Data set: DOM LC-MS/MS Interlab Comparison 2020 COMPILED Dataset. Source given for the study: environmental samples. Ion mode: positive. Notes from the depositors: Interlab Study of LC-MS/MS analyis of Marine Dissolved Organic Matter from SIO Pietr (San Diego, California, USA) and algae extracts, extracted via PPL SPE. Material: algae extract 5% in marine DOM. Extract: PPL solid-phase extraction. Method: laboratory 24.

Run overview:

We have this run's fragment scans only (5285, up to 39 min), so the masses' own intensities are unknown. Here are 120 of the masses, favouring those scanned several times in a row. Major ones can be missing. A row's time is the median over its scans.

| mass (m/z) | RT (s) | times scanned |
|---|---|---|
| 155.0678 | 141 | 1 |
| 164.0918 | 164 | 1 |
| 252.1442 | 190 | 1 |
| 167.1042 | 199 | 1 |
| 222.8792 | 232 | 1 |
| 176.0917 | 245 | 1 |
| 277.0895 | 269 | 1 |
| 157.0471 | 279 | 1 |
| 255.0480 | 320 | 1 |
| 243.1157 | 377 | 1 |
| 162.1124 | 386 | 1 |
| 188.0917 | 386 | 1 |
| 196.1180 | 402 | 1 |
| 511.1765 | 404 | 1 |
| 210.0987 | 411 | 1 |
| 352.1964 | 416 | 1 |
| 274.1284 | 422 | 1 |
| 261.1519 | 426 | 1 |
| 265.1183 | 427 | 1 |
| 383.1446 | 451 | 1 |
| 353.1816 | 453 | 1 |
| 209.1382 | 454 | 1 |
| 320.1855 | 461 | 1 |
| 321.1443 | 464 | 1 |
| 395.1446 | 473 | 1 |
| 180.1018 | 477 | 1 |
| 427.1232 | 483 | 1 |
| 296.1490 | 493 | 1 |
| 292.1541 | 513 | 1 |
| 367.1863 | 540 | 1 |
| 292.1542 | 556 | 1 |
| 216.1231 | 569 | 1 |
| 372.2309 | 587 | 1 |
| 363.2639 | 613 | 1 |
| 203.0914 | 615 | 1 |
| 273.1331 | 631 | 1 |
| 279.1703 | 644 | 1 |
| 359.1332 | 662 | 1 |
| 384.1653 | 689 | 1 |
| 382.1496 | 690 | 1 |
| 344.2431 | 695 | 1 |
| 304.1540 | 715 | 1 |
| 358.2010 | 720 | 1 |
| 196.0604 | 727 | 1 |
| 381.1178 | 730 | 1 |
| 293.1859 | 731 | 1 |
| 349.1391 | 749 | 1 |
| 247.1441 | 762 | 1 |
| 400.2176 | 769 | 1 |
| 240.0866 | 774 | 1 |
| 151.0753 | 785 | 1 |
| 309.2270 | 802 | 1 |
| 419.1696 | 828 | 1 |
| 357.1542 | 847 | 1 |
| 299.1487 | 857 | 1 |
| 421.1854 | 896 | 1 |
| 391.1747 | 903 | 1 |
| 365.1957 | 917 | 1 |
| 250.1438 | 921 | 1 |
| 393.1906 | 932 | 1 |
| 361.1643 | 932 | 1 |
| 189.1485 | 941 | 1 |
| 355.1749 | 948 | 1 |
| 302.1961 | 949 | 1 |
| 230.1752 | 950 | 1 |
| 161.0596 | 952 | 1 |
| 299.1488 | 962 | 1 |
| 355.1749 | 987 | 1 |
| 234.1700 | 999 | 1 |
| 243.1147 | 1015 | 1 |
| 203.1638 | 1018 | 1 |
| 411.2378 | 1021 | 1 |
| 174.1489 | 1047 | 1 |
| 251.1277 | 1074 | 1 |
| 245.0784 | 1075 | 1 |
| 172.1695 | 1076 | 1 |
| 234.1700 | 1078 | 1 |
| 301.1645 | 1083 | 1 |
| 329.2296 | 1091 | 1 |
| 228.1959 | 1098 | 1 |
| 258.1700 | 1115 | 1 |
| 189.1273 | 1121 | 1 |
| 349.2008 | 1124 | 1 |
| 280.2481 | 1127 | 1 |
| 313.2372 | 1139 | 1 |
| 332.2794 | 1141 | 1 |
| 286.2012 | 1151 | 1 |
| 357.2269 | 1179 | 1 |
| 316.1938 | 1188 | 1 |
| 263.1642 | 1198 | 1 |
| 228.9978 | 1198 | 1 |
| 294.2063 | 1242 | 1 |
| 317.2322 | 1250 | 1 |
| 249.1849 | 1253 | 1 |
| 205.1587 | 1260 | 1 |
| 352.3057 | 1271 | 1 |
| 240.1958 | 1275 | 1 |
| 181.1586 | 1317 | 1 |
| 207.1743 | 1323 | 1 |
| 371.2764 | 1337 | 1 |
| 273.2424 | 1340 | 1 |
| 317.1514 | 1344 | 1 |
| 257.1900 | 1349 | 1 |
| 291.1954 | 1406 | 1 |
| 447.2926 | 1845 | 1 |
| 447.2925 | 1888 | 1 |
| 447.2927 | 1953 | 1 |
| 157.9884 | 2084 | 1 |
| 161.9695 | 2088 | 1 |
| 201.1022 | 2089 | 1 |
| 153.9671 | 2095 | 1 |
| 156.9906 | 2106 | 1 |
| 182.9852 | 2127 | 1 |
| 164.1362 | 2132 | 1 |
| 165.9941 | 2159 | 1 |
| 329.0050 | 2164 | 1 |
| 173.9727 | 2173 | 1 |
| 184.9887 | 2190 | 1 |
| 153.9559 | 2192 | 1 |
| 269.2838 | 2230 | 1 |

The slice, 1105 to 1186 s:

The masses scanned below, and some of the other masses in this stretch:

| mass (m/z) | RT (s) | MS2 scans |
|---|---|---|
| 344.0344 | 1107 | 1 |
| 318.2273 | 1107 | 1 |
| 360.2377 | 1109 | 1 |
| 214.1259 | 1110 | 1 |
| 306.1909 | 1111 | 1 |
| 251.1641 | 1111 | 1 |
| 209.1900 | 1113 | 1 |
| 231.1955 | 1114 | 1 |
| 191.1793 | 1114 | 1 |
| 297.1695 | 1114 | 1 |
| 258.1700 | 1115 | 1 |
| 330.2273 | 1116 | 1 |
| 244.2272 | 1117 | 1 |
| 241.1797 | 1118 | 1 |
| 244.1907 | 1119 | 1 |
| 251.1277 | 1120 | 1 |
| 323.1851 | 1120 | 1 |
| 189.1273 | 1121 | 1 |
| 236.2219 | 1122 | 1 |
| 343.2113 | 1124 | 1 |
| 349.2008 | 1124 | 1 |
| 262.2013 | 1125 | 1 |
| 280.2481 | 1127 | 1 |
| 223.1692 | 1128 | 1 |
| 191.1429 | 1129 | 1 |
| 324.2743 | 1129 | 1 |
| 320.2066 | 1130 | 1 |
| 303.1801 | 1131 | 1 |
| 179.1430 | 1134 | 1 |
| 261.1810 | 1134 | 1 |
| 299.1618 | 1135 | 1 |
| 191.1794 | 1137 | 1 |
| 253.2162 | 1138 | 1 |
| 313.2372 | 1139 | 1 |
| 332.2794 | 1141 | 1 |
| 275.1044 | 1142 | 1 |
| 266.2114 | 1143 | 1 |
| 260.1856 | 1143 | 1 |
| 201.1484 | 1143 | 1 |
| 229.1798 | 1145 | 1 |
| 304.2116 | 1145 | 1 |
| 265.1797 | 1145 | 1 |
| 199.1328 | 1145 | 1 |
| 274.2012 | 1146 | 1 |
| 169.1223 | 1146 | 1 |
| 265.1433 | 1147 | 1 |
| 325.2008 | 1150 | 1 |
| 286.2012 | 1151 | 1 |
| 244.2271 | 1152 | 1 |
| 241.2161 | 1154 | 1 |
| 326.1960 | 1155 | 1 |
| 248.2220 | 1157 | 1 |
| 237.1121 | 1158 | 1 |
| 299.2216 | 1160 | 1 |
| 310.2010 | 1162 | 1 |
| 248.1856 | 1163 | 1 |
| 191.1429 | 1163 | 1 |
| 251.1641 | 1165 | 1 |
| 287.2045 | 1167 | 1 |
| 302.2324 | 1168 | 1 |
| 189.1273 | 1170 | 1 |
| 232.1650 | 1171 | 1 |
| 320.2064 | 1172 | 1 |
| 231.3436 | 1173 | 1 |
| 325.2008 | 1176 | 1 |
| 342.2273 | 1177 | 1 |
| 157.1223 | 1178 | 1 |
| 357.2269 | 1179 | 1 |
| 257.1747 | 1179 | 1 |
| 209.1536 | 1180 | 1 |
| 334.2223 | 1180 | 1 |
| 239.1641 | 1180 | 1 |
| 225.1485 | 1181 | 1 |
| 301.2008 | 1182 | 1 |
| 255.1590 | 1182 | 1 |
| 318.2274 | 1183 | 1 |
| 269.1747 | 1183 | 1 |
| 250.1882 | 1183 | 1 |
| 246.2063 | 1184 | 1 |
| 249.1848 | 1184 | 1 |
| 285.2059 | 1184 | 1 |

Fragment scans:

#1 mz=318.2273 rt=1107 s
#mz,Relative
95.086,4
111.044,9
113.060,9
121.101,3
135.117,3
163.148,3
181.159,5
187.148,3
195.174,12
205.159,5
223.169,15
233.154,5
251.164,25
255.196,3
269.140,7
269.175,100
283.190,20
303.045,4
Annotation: C16H32NO5+; most likely C16H28O5 as [M+NH4]+. No structure assigned.
Fragment ions: m/z 283.190 C16H27O4+ (H2O + NH3 lost); m/z 269.175 C15H25O4+; m/z 251.164 C15H23O3+; m/z 233.154 C15H21O2+; m/z 223.169 C14H23O2+; m/z 205.159 C14H21O+; m/z 195.174 C13H23O+ (C3H9NO4 lost); m/z 181.159 C12H21O+ (C4H11NO4 lost); m/z 113.060 C6H9O2+; m/z 111.044 C6H7O2+

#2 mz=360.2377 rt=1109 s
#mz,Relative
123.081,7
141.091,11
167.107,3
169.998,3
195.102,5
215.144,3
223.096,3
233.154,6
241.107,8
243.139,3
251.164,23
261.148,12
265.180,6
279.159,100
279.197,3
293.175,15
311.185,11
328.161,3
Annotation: C18H34NO6+; most likely C18H30O6 as [M+NH4]+. No structure assigned.
Fragment ions: m/z 311.185 C17H27O5+; m/z 293.175 C17H25O4+; m/z 279.159 C16H23O4+; m/z 265.180 C16H25O3+; m/z 261.148 C16H21O3+; m/z 251.164 C15H23O3+; m/z 233.154 C15H21O2+; m/z 195.102 C11H15O3+; m/z 141.091 C8H13O2+; m/z 123.081 C8H11O+

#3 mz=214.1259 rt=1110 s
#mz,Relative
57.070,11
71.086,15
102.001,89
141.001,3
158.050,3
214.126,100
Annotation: C11H19NOS, seen as [M+H]+; assigned to Octhilinone, CCCCCCCCn1sccc1=O.
Chance of each structure for C11H19NOS [M+H]+: Octhilinone, CCCCCCCCn1sccc1=O 0.97; other 0.03
Fragment ions: m/z 214.126 C11H20NOS+ (precursor); m/z 102.001 C3H4NOS+ (C8H16 lost); m/z 71.086 C5H11+ (C6H9NOS lost); m/z 57.070 C4H9+ (C7H11NOS lost)

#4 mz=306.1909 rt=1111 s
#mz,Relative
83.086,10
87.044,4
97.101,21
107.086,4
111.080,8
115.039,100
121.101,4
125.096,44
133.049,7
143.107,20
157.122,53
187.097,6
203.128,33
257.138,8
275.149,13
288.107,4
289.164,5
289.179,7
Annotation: C14H28NO6+; most likely C14H24O6 as [M+NH4]+. No structure assigned.
Fragment ions: m/z 289.164 C14H25O6+ (NH3 lost); m/z 275.149 C13H23O6+ (CH5N lost); m/z 257.138 C13H21O5+; m/z 203.128 C10H19O4+ (C4H9NO2 lost); m/z 187.097 C9H15O4+ (C5H13NO2 lost); m/z 157.122 C9H17O2+ (C5H11NO4 lost); m/z 143.107 C8H15O2+ (C6H13NO4 lost); m/z 133.049 C5H9O4+ (C9H19NO2 lost); m/z 125.096 C8H13O+ (C6H15NO5 lost); m/z 121.101 C9H13+; m/z 115.039 C5H7O3+ (C9H21NO3 lost); m/z 111.080 C7H11O+ (C7H17NO5 lost); m/z 107.086 C8H11+; m/z 97.101 C7H13+; m/z 87.044 C4H7O2+; m/z 83.086 C6H11+

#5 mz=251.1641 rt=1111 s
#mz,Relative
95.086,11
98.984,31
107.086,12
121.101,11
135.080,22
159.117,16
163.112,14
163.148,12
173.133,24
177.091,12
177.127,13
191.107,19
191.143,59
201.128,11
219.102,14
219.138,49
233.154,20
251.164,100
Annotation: Ion formula C15H23O3+; adduct and structure open.
Fragment ions: m/z 251.164 C15H23O3+ (precursor); m/z 233.154 C15H21O2+ (H2O lost); m/z 219.138 C14H19O2+ (CH4O lost); m/z 201.128 C14H17O+; m/z 191.143 C13H19O+ (C2H4O2 lost); m/z 191.107 C12H15O2+ (C3H8O lost); m/z 177.127 C12H17O+ (C3H6O2 lost); m/z 177.091 C11H13O2+ (C4H10O lost); m/z 173.133 C13H17+ (C2H6O3 lost); m/z 163.148 C12H19+ (C3H4O3 lost); m/z 163.112 C11H15O+ (C4H8O2 lost); m/z 159.117 C12H15+ (C3H8O3 lost); m/z 135.080 C9H11O+ (C6H12O2 lost); m/z 121.101 C9H13+ (C6H10O3 lost); m/z 107.086 C8H11+ (C7H12O3 lost); m/z 95.086 C7H11+ (C8H12O3 lost)

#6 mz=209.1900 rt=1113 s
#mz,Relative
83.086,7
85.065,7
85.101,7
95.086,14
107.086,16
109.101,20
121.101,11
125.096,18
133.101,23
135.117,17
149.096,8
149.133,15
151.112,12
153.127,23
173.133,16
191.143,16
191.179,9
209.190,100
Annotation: Ion formula C14H25O+; adduct and structure open.
Fragment ions: m/z 209.190 C14H25O+ (precursor); m/z 191.179 C14H23+ (H2O lost); m/z 153.127 C10H17O+ (C4H8 lost); m/z 151.112 C10H15O+ (C4H10 lost); m/z 149.133 C11H17+ (C3H8O lost); m/z 135.117 C10H15+ (C4H10O lost); m/z 125.096 C8H13O+ (C6H12 lost); m/z 121.101 C9H13+ (C5H12O lost); m/z 109.101 C8H13+ (C6H12O lost); m/z 107.086 C8H11+ (C6H14O lost); m/z 95.086 C7H11+ (C7H14O lost); m/z 85.101 C6H13+ (C8H12O lost); m/z 85.065 C5H9O+ (C9H16 lost); m/z 83.086 C6H11+ (C8H14O lost)

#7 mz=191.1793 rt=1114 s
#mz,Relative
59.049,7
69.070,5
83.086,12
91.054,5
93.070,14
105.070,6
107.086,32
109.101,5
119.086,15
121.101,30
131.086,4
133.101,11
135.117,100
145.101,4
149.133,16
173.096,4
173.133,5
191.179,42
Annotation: Ion formula C14H23+; adduct and structure open.
Chance of each structure for C14H24O [M+H-H2O]+: CC(C)=CC1(O)C2(C)CCC(C2)C1(C)C 0.08; 2-methyl-4-(2,6,6-trimethylcyclohexen-1-yl)but-3-en-2-ol, CC1=C(C=CC(C)(C)O)C(C)(C)CCC1 0.04; 1,2,3,3,5,6-hexamethylbicyclo[2.2.2]oct-5-en-2-ol, CC1=C(C)C2(C)CCC1C(C)(C)C2(C)O 0.03; other 0.85
Fragment ions: m/z 191.179 C14H23+ (precursor); m/z 149.133 C11H17+ (C3H6 lost); m/z 135.117 C10H15+ (C4H8 lost); m/z 133.101 C10H13+ (C4H10 lost); m/z 121.101 C9H13+ (C5H10 lost); m/z 119.086 C9H11+ (C5H12 lost); m/z 109.101 C8H13+ (C6H10 lost); m/z 107.086 C8H11+ (C6H12 lost); m/z 105.070 C8H9+ (C6H14 lost); m/z 93.070 C7H9+ (C7H14 lost); m/z 91.054 C7H7+ (C7H16 lost); m/z 83.086 C6H11+ (C8H12 lost); m/z 69.070 C5H9+ (C9H14 lost)

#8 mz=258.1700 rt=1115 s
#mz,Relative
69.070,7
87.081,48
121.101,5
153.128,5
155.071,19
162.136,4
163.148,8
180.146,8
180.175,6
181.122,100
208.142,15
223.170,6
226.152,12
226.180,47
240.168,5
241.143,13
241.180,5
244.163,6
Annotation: C13H24NO4+; most likely C13H20O4 as [M+NH4]+. No structure assigned.
Fragment ions: m/z 241.143 C13H21O4+ (NH3 lost); m/z 181.122 C11H17O2+ (C2H7NO2 lost); m/z 180.175 C12H22N+ (CH2O4 lost); m/z 163.148 C12H19+ (CH5NO4 lost); m/z 155.071 C8H11O3+ (C5H13NO lost); m/z 153.128 C10H17O+ (C3H7NO3 lost); m/z 121.101 C9H13+ (C4H11NO4 lost); m/z 87.081 C5H11O+ (C8H13NO3 lost); m/z 69.070 C5H9+ (C8H15NO4 lost)

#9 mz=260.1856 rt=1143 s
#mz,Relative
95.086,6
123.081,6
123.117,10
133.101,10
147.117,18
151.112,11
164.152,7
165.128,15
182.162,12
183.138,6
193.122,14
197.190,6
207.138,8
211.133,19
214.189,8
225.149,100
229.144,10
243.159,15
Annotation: Ion formula C13H26NO4+; adduct and structure open.
Fragment ions: m/z 243.159 C13H23O4+ (NH3 lost); m/z 229.144 C12H21O4+ (CH5N lost); m/z 225.149 C13H21O3+ (H2O + NH3 lost); m/z 211.133 C12H19O3+; m/z 207.138 C13H19O2+ (2 H2O + NH3 lost); m/z 193.122 C12H17O2+; m/z 183.138 C11H19O2+ (C2H7NO2 lost); m/z 165.128 C11H17O+; m/z 151.112 C10H15O+; m/z 147.117 C11H15+; m/z 133.101 C10H13+; m/z 123.117 C9H15+ (C4H11NO4 lost); m/z 123.081 C8H11O+; m/z 95.086 C7H11+ (C6H15NO4 lost)

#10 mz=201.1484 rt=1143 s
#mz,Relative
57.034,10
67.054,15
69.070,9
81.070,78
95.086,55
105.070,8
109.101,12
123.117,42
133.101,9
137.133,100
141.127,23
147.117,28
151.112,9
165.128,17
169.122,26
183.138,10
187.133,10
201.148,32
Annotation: Ion formula C11H21O3+; adduct and structure open.
Fragment ions: m/z 201.148 C11H21O3+ (precursor); m/z 187.133 C10H19O3+ (CH2 lost); m/z 183.138 C11H19O2+ (H2O lost); m/z 169.122 C10H17O2+ (CH4O lost); m/z 165.128 C11H17O+ (2 H2O lost); m/z 151.112 C10H15O+; m/z 147.117 C11H15+ (3 H2O lost); m/z 141.127 C9H17O+ (C2H4O2 lost); m/z 137.133 C10H17+ (CH2O2 + H2O lost); m/z 133.101 C10H13+; m/z 123.117 C9H15+ (C2H6O3 lost); m/z 109.101 C8H13+ (C3H8O3 lost); m/z 105.070 C8H9+; m/z 95.086 C7H11+ (C4H10O3 lost); m/z 81.070 C6H9+ (C5H12O3 lost); m/z 69.070 C5H9+ (C6H12O3 lost); m/z 67.054 C5H7+ (C6H14O3 lost); m/z 57.034 C3H5O+ (C8H16O2 lost)

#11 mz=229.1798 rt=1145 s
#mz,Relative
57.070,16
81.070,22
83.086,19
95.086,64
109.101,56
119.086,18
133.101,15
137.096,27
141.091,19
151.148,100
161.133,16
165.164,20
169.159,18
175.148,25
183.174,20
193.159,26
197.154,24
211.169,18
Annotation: C13H25O3+; most likely C13H24O3 as [M+H]+. No structure assigned.
Fragment ions: m/z 211.169 C13H23O2+ (H2O lost); m/z 197.154 C12H21O2+ (CH4O lost); m/z 193.159 C13H21O+ (2 H2O lost); m/z 183.174 C12H23O+ (CH2O2 lost); m/z 175.148 C13H19+ (3 H2O lost); m/z 169.159 C11H21O+ (C2H4O2 lost); m/z 165.164 C12H21+ (CH2O2 + H2O lost); m/z 161.133 C12H17+; m/z 151.148 C11H19+ (C2H6O3 lost); m/z 141.091 C8H13O2+ (C5H12O lost); m/z 133.101 C10H13+; m/z 119.086 C9H11+; m/z 109.101 C8H13+ (C5H12O3 lost); m/z 95.086 C7H11+ (C6H14O3 lost); m/z 83.086 C6H11+ (C7H14O3 lost); m/z 81.070 C6H9+ (C7H16O3 lost); m/z 57.070 C4H9+ (C9H16O3 lost)

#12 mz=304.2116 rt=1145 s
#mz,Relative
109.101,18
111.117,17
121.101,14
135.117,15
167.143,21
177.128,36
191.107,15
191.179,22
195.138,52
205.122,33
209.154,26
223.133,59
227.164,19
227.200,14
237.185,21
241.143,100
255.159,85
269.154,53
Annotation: C15H30NO5+; most likely C15H26O5 as [M+NH4]+. No structure assigned.
Fragment ions: m/z 255.159 C14H23O4+; m/z 241.143 C13H21O4+; m/z 227.200 C14H27O2+ (CH3NO3 lost); m/z 227.164 C13H23O3+ (C2H7NO2 lost); m/z 223.133 C13H19O3+; m/z 209.154 C13H21O2+; m/z 205.122 C13H17O2+; m/z 195.138 C12H19O2+; m/z 191.179 C14H23+; m/z 191.107 C12H15O2+; m/z 177.128 C12H17O+; m/z 167.143 C11H19O+ (C4H11NO4 lost); m/z 135.117 C10H15+; m/z 121.101 C9H13+; m/z 111.117 C8H15+ (C7H15NO5 lost); m/z 109.101 C8H13+ (C7H17NO5 lost)

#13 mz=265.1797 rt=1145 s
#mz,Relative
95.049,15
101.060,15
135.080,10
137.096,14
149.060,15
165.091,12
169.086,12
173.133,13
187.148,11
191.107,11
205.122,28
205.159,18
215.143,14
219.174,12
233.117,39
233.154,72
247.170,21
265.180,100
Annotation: Ion formula C16H25O3+; adduct and structure open.
Fragment ions: m/z 265.180 C16H25O3+ (precursor); m/z 247.170 C16H23O2+ (H2O lost); m/z 233.154 C15H21O2+ (CH4O lost); m/z 219.174 C15H23O+ (CH2O2 lost); m/z 215.143 C15H19O+; m/z 205.159 C14H21O+ (C2H4O2 lost); m/z 205.122 C13H17O2+ (C3H8O lost); m/z 191.107 C12H15O2+ (C4H10O lost); m/z 187.148 C14H19+ (C2H6O3 lost); m/z 173.133 C13H17+ (C3H8O3 lost); m/z 169.086 C9H13O3+ (C7H12 lost); m/z 165.091 C10H13O2+ (C6H12O lost); m/z 149.060 C9H9O2+ (C7H16O lost); m/z 137.096 C9H13O+ (C7H12O2 lost); m/z 135.080 C9H11O+ (C7H14O2 lost); m/z 101.060 C5H9O2+ (C11H16O lost); m/z 95.049 C6H7O+ (C10H18O2 lost)

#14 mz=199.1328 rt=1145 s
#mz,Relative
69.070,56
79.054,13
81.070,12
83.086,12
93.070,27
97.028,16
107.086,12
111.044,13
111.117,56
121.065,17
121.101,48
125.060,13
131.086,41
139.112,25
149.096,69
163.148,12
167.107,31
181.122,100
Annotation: Ion formula C11H19O3+; adduct and structure open.
Fragment ions: m/z 181.122 C11H17O2+ (H2O lost); m/z 167.107 C10H15O2+ (CH4O lost); m/z 149.096 C10H13O+; m/z 139.112 C9H15O+ (C2H4O2 lost); m/z 131.086 C10H11+; m/z 125.060 C7H9O2+ (C4H10O lost); m/z 121.101 C9H13+ (C2H6O3 lost); m/z 121.065 C8H9O+; m/z 111.117 C8H15+ (C3H4O3 lost); m/z 111.044 C6H7O2+ (C5H12O lost); m/z 107.086 C8H11+ (C3H8O3 lost); m/z 97.028 C5H5O2+ (C6H14O lost); m/z 93.070 C7H9+ (C4H10O3 lost); m/z 83.086 C6H11+ (C5H8O3 lost); m/z 81.070 C6H9+ (C5H10O3 lost); m/z 79.054 C6H7+ (C5H12O3 lost); m/z 69.070 C5H9+ (C6H10O3 lost)

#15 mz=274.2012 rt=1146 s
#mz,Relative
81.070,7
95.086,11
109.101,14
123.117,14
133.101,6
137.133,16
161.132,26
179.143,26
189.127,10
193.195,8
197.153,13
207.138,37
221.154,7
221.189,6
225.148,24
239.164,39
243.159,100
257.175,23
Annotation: Ion formula C14H28NO4+; adduct and structure open.
Fragment ions: m/z 257.175 C14H25O4+ (NH3 lost); m/z 243.159 C13H23O4+ (CH5N lost); m/z 239.164 C14H23O3+ (H2O + NH3 lost); m/z 225.148 C13H21O3+; m/z 221.154 C14H21O2+ (2 H2O + NH3 lost); m/z 207.138 C13H19O2+; m/z 197.153 C12H21O2+ (C2H7NO2 lost); m/z 189.127 C13H17O+; m/z 179.143 C12H19O+; m/z 161.132 C12H17+; m/z 137.133 C10H17+ (C4H11NO4 lost); m/z 133.101 C10H13+; m/z 123.117 C9H15+ (C5H13NO4 lost); m/z 109.101 C8H13+ (C6H15NO4 lost); m/z 95.086 C7H11+ (C7H17NO4 lost); m/z 81.070 C6H9+ (C8H19NO4 lost)

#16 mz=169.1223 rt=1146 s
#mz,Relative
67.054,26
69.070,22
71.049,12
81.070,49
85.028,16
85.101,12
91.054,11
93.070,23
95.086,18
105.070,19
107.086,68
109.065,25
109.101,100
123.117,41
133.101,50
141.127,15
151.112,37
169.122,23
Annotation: Ion formula C10H17O2+; adduct and structure open.
Fragment ions: m/z 169.122 C10H17O2+ (precursor); m/z 151.112 C10H15O+ (H2O lost); m/z 141.127 C9H17O+ (CO lost); m/z 133.101 C10H13+ (2 H2O lost); m/z 123.117 C9H15+ (CH2O2 lost); m/z 109.101 C8H13+ (C2H4O2 lost); m/z 109.065 C7H9O+ (C3H8O lost); m/z 107.086 C8H11+ (C2H6O2 lost); m/z 105.070 C8H9+; m/z 95.086 C7H11+ (C3H6O2 lost); m/z 93.070 C7H9+ (C3H8O2 lost); m/z 91.054 C7H7+; m/z 85.101 C6H13+ (C4H4O2 lost); m/z 85.028 C4H5O2+ (C6H12 lost); m/z 81.070 C6H9+ (C4H8O2 lost); m/z 71.049 C4H7O+ (C6H10O lost); m/z 69.070 C5H9+ (C5H8O2 lost); m/z 67.054 C5H7+ (C5H10O2 lost)

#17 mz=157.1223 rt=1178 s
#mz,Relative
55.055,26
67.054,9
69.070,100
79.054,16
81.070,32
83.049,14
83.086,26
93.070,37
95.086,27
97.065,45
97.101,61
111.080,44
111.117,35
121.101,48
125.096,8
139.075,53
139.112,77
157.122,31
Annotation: C9H17O2+; most likely C9H16O2 as [M+H]+. No structure assigned.
Chance of each structure for C9H16O2 [M+H]+: Hept-trans-2-en-1-yl acetate, CCCCC=CCOC(C)=O 0.03; hex-2-en-1-yl propanoate, CCCC=CCOC(=O)CC 0.03; Delta-nonalactone, CCCCC1CCCC(=O)O1 0.03; Allyl hexanoate, C=CCOC(=O)CCCCC 0.03; other 0.88
Fragment ions: m/z 157.122 C9H17O2+ (precursor); m/z 139.112 C9H15O+ (H2O lost); m/z 125.096 C8H13O+ (CH4O lost); m/z 121.101 C9H13+ (2 H2O lost); m/z 111.117 C8H15+ (CH2O2 lost); m/z 111.080 C7H11O+ (C2H6O lost); m/z 97.101 C7H13+ (C2H4O2 lost); m/z 97.065 C6H9O+ (C3H8O lost); m/z 95.086 C7H11+ (C2H6O2 lost); m/z 93.070 C7H9+; m/z 83.086 C6H11+ (C3H6O2 lost); m/z 83.049 C5H7O+ (C4H10O lost); m/z 81.070 C6H9+ (C3H8O2 lost); m/z 79.054 C6H7+; m/z 69.070 C5H9+ (C4H8O2 lost); m/z 67.054 C5H7+ (C4H10O2 lost); m/z 55.055 C4H7+ (C5H10O2 lost)

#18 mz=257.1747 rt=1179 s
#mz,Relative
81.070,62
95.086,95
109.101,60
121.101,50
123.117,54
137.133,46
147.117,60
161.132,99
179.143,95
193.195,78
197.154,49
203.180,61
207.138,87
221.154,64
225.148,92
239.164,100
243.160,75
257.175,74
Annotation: Ion formula C14H25O4+; adduct and structure open.
Fragment ions: m/z 257.175 C14H25O4+ (precursor); m/z 243.160 C13H23O4+ (CH2 lost); m/z 239.164 C14H23O3+ (H2O lost); m/z 225.148 C13H21O3+ (CH4O lost); m/z 221.154 C14H21O2+ (2 H2O lost); m/z 207.138 C13H19O2+; m/z 197.154 C12H21O2+ (C2H4O2 lost); m/z 179.143 C12H19O+ (C2H6O3 lost); m/z 161.132 C12H17+; m/z 147.117 C11H15+; m/z 137.133 C10H17+ (C4H8O4 lost); m/z 123.117 C9H15+ (C5H10O4 lost); m/z 121.101 C9H13+ (C5H12O4 lost); m/z 109.101 C8H13+ (C6H12O4 lost); m/z 95.086 C7H11+ (C7H14O4 lost); m/z 81.070 C6H9+ (C8H16O4 lost)

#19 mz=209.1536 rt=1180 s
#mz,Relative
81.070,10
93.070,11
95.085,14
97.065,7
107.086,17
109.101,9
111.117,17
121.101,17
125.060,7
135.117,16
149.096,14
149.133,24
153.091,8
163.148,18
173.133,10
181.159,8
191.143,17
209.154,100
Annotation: Ion formula C13H21O2+; adduct and structure open.
Fragment ions: m/z 209.154 C13H21O2+ (precursor); m/z 191.143 C13H19O+ (H2O lost); m/z 181.159 C12H21O+ (CO lost); m/z 173.133 C13H17+ (2 H2O lost); m/z 163.148 C12H19+ (CH2O2 lost); m/z 153.091 C9H13O2+ (C4H8 lost); m/z 149.133 C11H17+ (C2H4O2 lost); m/z 149.096 C10H13O+ (C3H8O lost); m/z 135.117 C10H15+ (C3H6O2 lost); m/z 125.060 C7H9O2+ (C6H12 lost); m/z 121.101 C9H13+ (C4H8O2 lost); m/z 111.117 C8H15+ (C5H6O2 lost); m/z 109.101 C8H13+ (C5H8O2 lost); m/z 107.086 C8H11+ (C5H10O2 lost); m/z 97.065 C6H9O+ (C7H12O lost); m/z 95.085 C7H11+ (C6H10O2 lost); m/z 93.070 C7H9+ (C6H12O2 lost); m/z 81.070 C6H9+ (C7H12O2 lost)

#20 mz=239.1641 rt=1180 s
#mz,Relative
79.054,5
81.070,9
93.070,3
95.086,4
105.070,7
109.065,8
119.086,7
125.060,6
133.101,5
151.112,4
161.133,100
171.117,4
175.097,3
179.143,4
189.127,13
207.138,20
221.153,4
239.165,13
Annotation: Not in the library, but it fragments like Methyl jasmonate (CCC=CCC1C(=O)CCC1CC(=O)OC) offset by +14.0157 = +CH2. (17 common, 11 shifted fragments) Likely C14H22O3, observed as [M+H]+. The formula is firmer than the structure.
Fragment ions: m/z 239.165 C14H23O3+ (precursor); m/z 221.153 C14H21O2+ (H2O lost); m/z 207.138 C13H19O2+ (CH4O lost); m/z 189.127 C13H17O+; m/z 179.143 C12H19O+ (C2H4O2 lost); m/z 161.133 C12H17+ (C2H6O3 lost); m/z 151.112 C10H15O+ (C4H8O2 lost); m/z 133.101 C10H13+ (C4H10O3 lost); m/z 119.086 C9H11+ (C5H12O3 lost); m/z 109.065 C7H9O+ (C7H14O2 lost); m/z 105.070 C8H9+ (C6H14O3 lost); m/z 95.086 C7H11+ (C7H12O3 lost); m/z 93.070 C7H9+ (C7H14O3 lost); m/z 81.070 C6H9+ (C8H14O3 lost); m/z 79.054 C6H7+ (C8H16O3 lost)

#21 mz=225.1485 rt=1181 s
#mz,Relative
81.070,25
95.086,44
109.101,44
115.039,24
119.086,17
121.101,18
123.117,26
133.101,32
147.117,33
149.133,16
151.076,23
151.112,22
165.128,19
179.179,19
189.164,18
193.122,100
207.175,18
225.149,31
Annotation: Ion formula C13H21O3+; adduct and structure open.
Fragment ions: m/z 225.149 C13H21O3+ (precursor); m/z 193.122 C12H17O2+ (CH4O lost); m/z 165.128 C11H17O+ (C2H4O2 lost); m/z 151.112 C10H15O+ (C3H6O2 lost); m/z 151.076 C9H11O2+ (C4H10O lost); m/z 149.133 C11H17+ (C2H4O3 lost); m/z 147.117 C11H15+ (C2H6O3 lost); m/z 133.101 C10H13+ (C3H8O3 lost); m/z 123.117 C9H15+ (C4H6O3 lost); m/z 121.101 C9H13+ (C4H8O3 lost); m/z 119.086 C9H11+ (C4H10O3 lost); m/z 115.039 C5H7O3+ (C8H14 lost); m/z 109.101 C8H13+ (C5H8O3 lost); m/z 95.086 C7H11+ (C6H10O3 lost); m/z 81.070 C6H9+ (C7H12O3 lost)

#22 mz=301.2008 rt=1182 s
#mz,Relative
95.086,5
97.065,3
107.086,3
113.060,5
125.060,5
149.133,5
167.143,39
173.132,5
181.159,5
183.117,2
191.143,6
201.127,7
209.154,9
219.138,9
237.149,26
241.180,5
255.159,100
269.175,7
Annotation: C16H29O5+; most likely C16H28O5 as [M+H]+. No structure assigned.
Fragment ions: m/z 269.175 C15H25O4+ (CH4O lost); m/z 255.159 C14H23O4+ (C2H6O lost); m/z 241.180 C14H25O3+ (C2H4O2 lost); m/z 237.149 C14H21O3+; m/z 219.138 C14H19O2+; m/z 209.154 C13H21O2+ (C3H8O3 lost); m/z 201.127 C14H17O+; m/z 191.143 C13H19O+; m/z 181.159 C12H21O+ (C4H8O4 lost); m/z 173.132 C13H17+; m/z 167.143 C11H19O+ (C5H10O4 lost); m/z 149.133 C11H17+ (C5H12O5 lost); m/z 125.060 C7H9O2+ (C9H20O3 lost); m/z 113.060 C6H9O2+ (C10H20O3 lost); m/z 95.086 C7H11+

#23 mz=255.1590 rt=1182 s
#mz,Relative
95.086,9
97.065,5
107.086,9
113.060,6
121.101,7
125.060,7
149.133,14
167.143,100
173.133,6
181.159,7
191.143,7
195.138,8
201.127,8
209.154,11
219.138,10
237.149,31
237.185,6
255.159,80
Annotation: Ion formula C14H23O4+; adduct and structure open.
Fragment ions: m/z 255.159 C14H23O4+ (precursor); m/z 237.149 C14H21O3+ (H2O lost); m/z 219.138 C14H19O2+ (2 H2O lost); m/z 209.154 C13H21O2+ (CH2O2 lost); m/z 201.127 C14H17O+ (3 H2O lost); m/z 195.138 C12H19O2+ (C2H4O2 lost); m/z 191.143 C13H19O+ (CH2O2 + H2O lost); m/z 181.159 C12H21O+ (C2H2O3 lost); m/z 173.133 C13H17+; m/z 167.143 C11H19O+ (C3H4O3 lost); m/z 149.133 C11H17+ (C3H6O4 lost); m/z 125.060 C7H9O2+ (C7H14O2 lost); m/z 121.101 C9H13+ (C5H10O4 lost); m/z 113.060 C6H9O2+ (C8H14O2 lost); m/z 107.086 C8H11+ (C6H12O4 lost); m/z 97.065 C6H9O+ (C8H14O3 lost); m/z 95.086 C7H11+ (C7H12O4 lost)

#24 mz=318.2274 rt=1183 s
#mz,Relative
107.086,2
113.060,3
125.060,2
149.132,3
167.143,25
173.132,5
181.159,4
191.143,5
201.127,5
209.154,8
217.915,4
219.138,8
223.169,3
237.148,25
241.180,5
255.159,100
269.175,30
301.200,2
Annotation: Ion formula C16H32NO5+; adduct and structure open.
Fragment ions: m/z 269.175 C15H25O4+; m/z 255.159 C14H23O4+; m/z 241.180 C14H25O3+ (C2H7NO2 lost); m/z 237.148 C14H21O3+; m/z 219.138 C14H19O2+; m/z 209.154 C13H21O2+; m/z 201.127 C14H17O+; m/z 191.143 C13H19O+; m/z 181.159 C12H21O+ (C4H11NO4 lost); m/z 173.132 C13H17+; m/z 167.143 C11H19O+ (C5H13NO4 lost)

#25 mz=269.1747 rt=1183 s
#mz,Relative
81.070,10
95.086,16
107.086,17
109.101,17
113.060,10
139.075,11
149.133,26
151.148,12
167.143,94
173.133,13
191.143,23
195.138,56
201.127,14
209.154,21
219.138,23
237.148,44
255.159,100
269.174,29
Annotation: Ion formula C15H25O4+; adduct and structure open. May be an in-source fragment.
Fragment ions: m/z 269.174 C15H25O4+ (precursor); m/z 255.159 C14H23O4+ (CH2 lost); m/z 237.148 C14H21O3+ (CH4O lost); m/z 219.138 C14H19O2+; m/z 209.154 C13H21O2+ (C2H4O2 lost); m/z 201.127 C14H17O+; m/z 195.138 C12H19O2+ (C3H6O2 lost); m/z 191.143 C13H19O+ (C2H6O3 lost); m/z 173.133 C13H17+; m/z 167.143 C11H19O+ (C4H6O3 lost); m/z 151.148 C11H19+ (C4H6O4 lost); m/z 149.133 C11H17+ (C4H8O4 lost); m/z 139.075 C8H11O2+ (C7H14O2 lost); m/z 113.060 C6H9O2+ (C9H16O2 lost); m/z 109.101 C8H13+ (C7H12O4 lost); m/z 107.086 C8H11+ (C7H14O4 lost); m/z 95.086 C7H11+ (C8H14O4 lost); m/z 81.070 C6H9+ (C9H16O4 lost)

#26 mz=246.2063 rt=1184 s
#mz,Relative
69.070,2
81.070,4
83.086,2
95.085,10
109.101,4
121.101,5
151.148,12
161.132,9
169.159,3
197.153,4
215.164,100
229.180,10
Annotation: Ion formula C13H28NO3+; adduct and structure open.
Fragment ions: m/z 229.180 C13H25O3+ (NH3 lost); m/z 215.164 C12H23O3+ (CH5N lost); m/z 197.153 C12H21O2+; m/z 161.132 C12H17+; m/z 151.148 C11H19+; m/z 121.101 C9H13+; m/z 95.085 C7H11+; m/z 81.070 C6H9+

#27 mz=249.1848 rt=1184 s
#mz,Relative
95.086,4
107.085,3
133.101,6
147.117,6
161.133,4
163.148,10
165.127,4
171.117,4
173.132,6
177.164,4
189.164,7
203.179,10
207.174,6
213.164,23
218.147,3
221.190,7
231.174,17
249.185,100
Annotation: Ion formula C16H25O2+; adduct and structure open.
Fragment ions: m/z 249.185 C16H25O2+ (precursor); m/z 231.174 C16H23O+ (H2O lost); m/z 221.190 C15H25O+ (CO lost); m/z 213.164 C16H21+ (2 H2O lost); m/z 207.174 C14H23O+ (C2H2O lost); m/z 203.179 C15H23+ (CH2O2 lost); m/z 189.164 C14H21+ (C2H4O2 lost); m/z 177.164 C13H21+ (C3H4O2 lost); m/z 173.132 C13H17+ (C3H8O2 lost); m/z 171.117 C13H15+; m/z 165.127 C11H17O+ (C5H8O lost); m/z 163.148 C12H19+ (C4H6O2 lost); m/z 161.133 C12H17+ (C4H8O2 lost); m/z 147.117 C11H15+ (C5H10O2 lost); m/z 133.101 C10H13+ (C6H12O2 lost); m/z 107.085 C8H11+ (C8H14O2 lost); m/z 95.086 C7H11+ (C9H14O2 lost)

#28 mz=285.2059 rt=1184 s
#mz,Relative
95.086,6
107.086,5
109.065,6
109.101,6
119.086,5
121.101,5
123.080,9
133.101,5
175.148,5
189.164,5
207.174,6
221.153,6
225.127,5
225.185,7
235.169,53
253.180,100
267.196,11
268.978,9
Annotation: C16H29O4+; most likely C16H28O4 as [M+H]+. No structure assigned.
Fragment ions: m/z 267.196 C16H27O3+ (H2O lost); m/z 253.180 C15H25O3+ (CH4O lost); m/z 235.169 C15H23O2+; m/z 225.185 C14H25O2+ (C2H4O2 lost); m/z 221.153 C14H21O2+; m/z 207.174 C14H23O+ (C2H6O3 lost); m/z 189.164 C14H21+; m/z 175.148 C13H19+; m/z 133.101 C10H13+; m/z 123.080 C8H11O+ (C8H18O3 lost); m/z 121.101 C9H13+ (C7H16O4 lost); m/z 119.086 C9H11+; m/z 109.101 C8H13+ (C8H16O4 lost); m/z 109.065 C7H9O+ (C9H20O3 lost); m/z 107.086 C8H11+ (C8H18O4 lost); m/z 95.086 C7H11+ (C9H18O4 lost)

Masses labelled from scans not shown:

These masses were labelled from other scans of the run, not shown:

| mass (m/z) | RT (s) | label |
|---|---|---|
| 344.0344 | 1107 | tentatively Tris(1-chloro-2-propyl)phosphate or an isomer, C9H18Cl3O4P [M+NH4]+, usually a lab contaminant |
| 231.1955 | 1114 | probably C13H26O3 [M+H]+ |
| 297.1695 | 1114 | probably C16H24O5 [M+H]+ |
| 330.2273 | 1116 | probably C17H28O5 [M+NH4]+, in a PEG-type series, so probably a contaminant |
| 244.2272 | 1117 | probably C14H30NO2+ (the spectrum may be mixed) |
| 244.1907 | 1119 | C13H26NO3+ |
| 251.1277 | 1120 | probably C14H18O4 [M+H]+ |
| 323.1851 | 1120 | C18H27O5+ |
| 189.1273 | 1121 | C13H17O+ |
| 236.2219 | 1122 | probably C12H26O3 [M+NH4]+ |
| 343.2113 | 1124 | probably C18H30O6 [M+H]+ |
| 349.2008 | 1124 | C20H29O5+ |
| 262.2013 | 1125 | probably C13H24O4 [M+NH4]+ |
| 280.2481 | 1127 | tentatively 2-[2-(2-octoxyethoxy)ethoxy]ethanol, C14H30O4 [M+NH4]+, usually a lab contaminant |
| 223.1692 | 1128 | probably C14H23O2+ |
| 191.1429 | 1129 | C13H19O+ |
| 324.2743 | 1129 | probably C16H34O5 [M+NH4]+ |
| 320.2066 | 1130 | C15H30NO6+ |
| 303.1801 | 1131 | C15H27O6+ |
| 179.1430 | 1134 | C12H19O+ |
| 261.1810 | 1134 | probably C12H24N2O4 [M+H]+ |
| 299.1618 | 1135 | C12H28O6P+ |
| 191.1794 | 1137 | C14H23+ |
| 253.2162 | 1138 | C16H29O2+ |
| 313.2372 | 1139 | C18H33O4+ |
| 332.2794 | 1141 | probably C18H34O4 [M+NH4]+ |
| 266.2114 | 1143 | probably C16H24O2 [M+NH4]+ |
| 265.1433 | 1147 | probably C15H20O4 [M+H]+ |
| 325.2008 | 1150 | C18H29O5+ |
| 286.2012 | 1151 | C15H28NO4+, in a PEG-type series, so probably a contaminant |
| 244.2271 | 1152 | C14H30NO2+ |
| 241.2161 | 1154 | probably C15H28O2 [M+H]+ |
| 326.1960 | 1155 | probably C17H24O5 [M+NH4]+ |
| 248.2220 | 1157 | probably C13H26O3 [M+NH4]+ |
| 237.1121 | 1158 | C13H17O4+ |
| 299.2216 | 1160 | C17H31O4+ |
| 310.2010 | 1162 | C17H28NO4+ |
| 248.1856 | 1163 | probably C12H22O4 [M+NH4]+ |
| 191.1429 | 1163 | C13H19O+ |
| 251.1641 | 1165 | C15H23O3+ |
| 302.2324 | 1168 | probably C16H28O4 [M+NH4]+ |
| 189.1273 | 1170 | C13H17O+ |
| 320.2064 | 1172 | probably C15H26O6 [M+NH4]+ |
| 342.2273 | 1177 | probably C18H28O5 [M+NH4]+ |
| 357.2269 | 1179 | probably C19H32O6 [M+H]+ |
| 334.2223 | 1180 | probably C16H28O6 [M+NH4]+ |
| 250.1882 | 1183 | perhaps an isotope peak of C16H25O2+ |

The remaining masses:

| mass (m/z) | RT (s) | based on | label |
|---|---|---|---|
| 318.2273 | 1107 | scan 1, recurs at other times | probably C16H28O5 [M+NH4]+ (perhaps background, or a peak's tail) |
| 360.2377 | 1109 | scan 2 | probably C18H30O6 [M+NH4]+ |
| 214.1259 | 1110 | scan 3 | Octhilinone, C11H19NOS [M+H]+, usually a lab contaminant |
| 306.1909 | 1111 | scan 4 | probably C14H24O6 [M+NH4]+ |
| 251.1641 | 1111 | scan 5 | C15H23O3+ |
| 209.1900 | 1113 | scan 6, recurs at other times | C14H25O+ (perhaps background, or a peak's tail) |
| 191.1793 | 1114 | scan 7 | C14H23+ |
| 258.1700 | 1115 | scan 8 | probably C13H20O4 [M+NH4]+ |
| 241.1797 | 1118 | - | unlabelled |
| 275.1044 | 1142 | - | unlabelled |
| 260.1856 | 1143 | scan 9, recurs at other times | C13H26NO4+ (perhaps background, or a peak's tail) |
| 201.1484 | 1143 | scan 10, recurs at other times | C11H21O3+ (perhaps background, or a peak's tail) |
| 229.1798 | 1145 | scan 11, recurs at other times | probably C13H24O3 [M+H]+ (perhaps background, or a peak's tail) |
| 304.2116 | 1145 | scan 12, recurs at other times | probably C15H26O5 [M+NH4]+ (perhaps background, or a peak's tail) |
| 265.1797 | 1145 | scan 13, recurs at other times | C16H25O3+ (perhaps background, or a peak's tail) |
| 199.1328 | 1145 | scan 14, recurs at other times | C11H19O3+ (perhaps background, or a peak's tail) |
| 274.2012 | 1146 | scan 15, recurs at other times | C14H28NO4+ (perhaps background, or a peak's tail) |
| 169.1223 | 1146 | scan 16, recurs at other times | C10H17O2+ (perhaps background, or a peak's tail) |
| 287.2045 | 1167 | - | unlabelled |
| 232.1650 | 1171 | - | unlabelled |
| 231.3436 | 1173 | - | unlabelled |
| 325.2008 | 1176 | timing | probably [M+H]+ of the molecule that gives 342.2273 (C18H28O5) |
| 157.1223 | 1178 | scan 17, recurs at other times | probably C9H16O2 [M+H]+ (perhaps background, or a peak's tail) |
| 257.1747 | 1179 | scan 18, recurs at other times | C14H25O4+ (perhaps background, or a peak's tail) |
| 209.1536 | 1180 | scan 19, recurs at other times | C13H21O2+ (perhaps background, or a peak's tail) |
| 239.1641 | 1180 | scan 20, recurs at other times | probably C14H22O3 [M+H]+ (perhaps background, or a peak's tail) |
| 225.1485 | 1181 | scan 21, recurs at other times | C13H21O3+ (perhaps background, or a peak's tail) |
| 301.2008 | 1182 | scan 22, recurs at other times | probably C16H28O5 [M+H]+ (perhaps background, or a peak's tail) |
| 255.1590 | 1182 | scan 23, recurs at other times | C14H23O4+ (perhaps background, or a peak's tail) |
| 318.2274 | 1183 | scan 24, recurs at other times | C16H32NO5+ (perhaps background, or a peak's tail) |
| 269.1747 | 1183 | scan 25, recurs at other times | C15H25O4+ (perhaps background, or a peak's tail) |
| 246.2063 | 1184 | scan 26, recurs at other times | C13H28NO3+ (perhaps background, or a peak's tail) |
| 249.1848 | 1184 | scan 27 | C16H25O2+ |
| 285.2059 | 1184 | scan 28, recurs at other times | probably C16H28O4 [M+H]+ (perhaps background, or a peak's tail) |

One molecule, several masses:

- At 1177 s, 2 masses probably come from one molecule, C18H28O5: 342.2273 [M+NH4]+ and 325.2008 [M+H]+.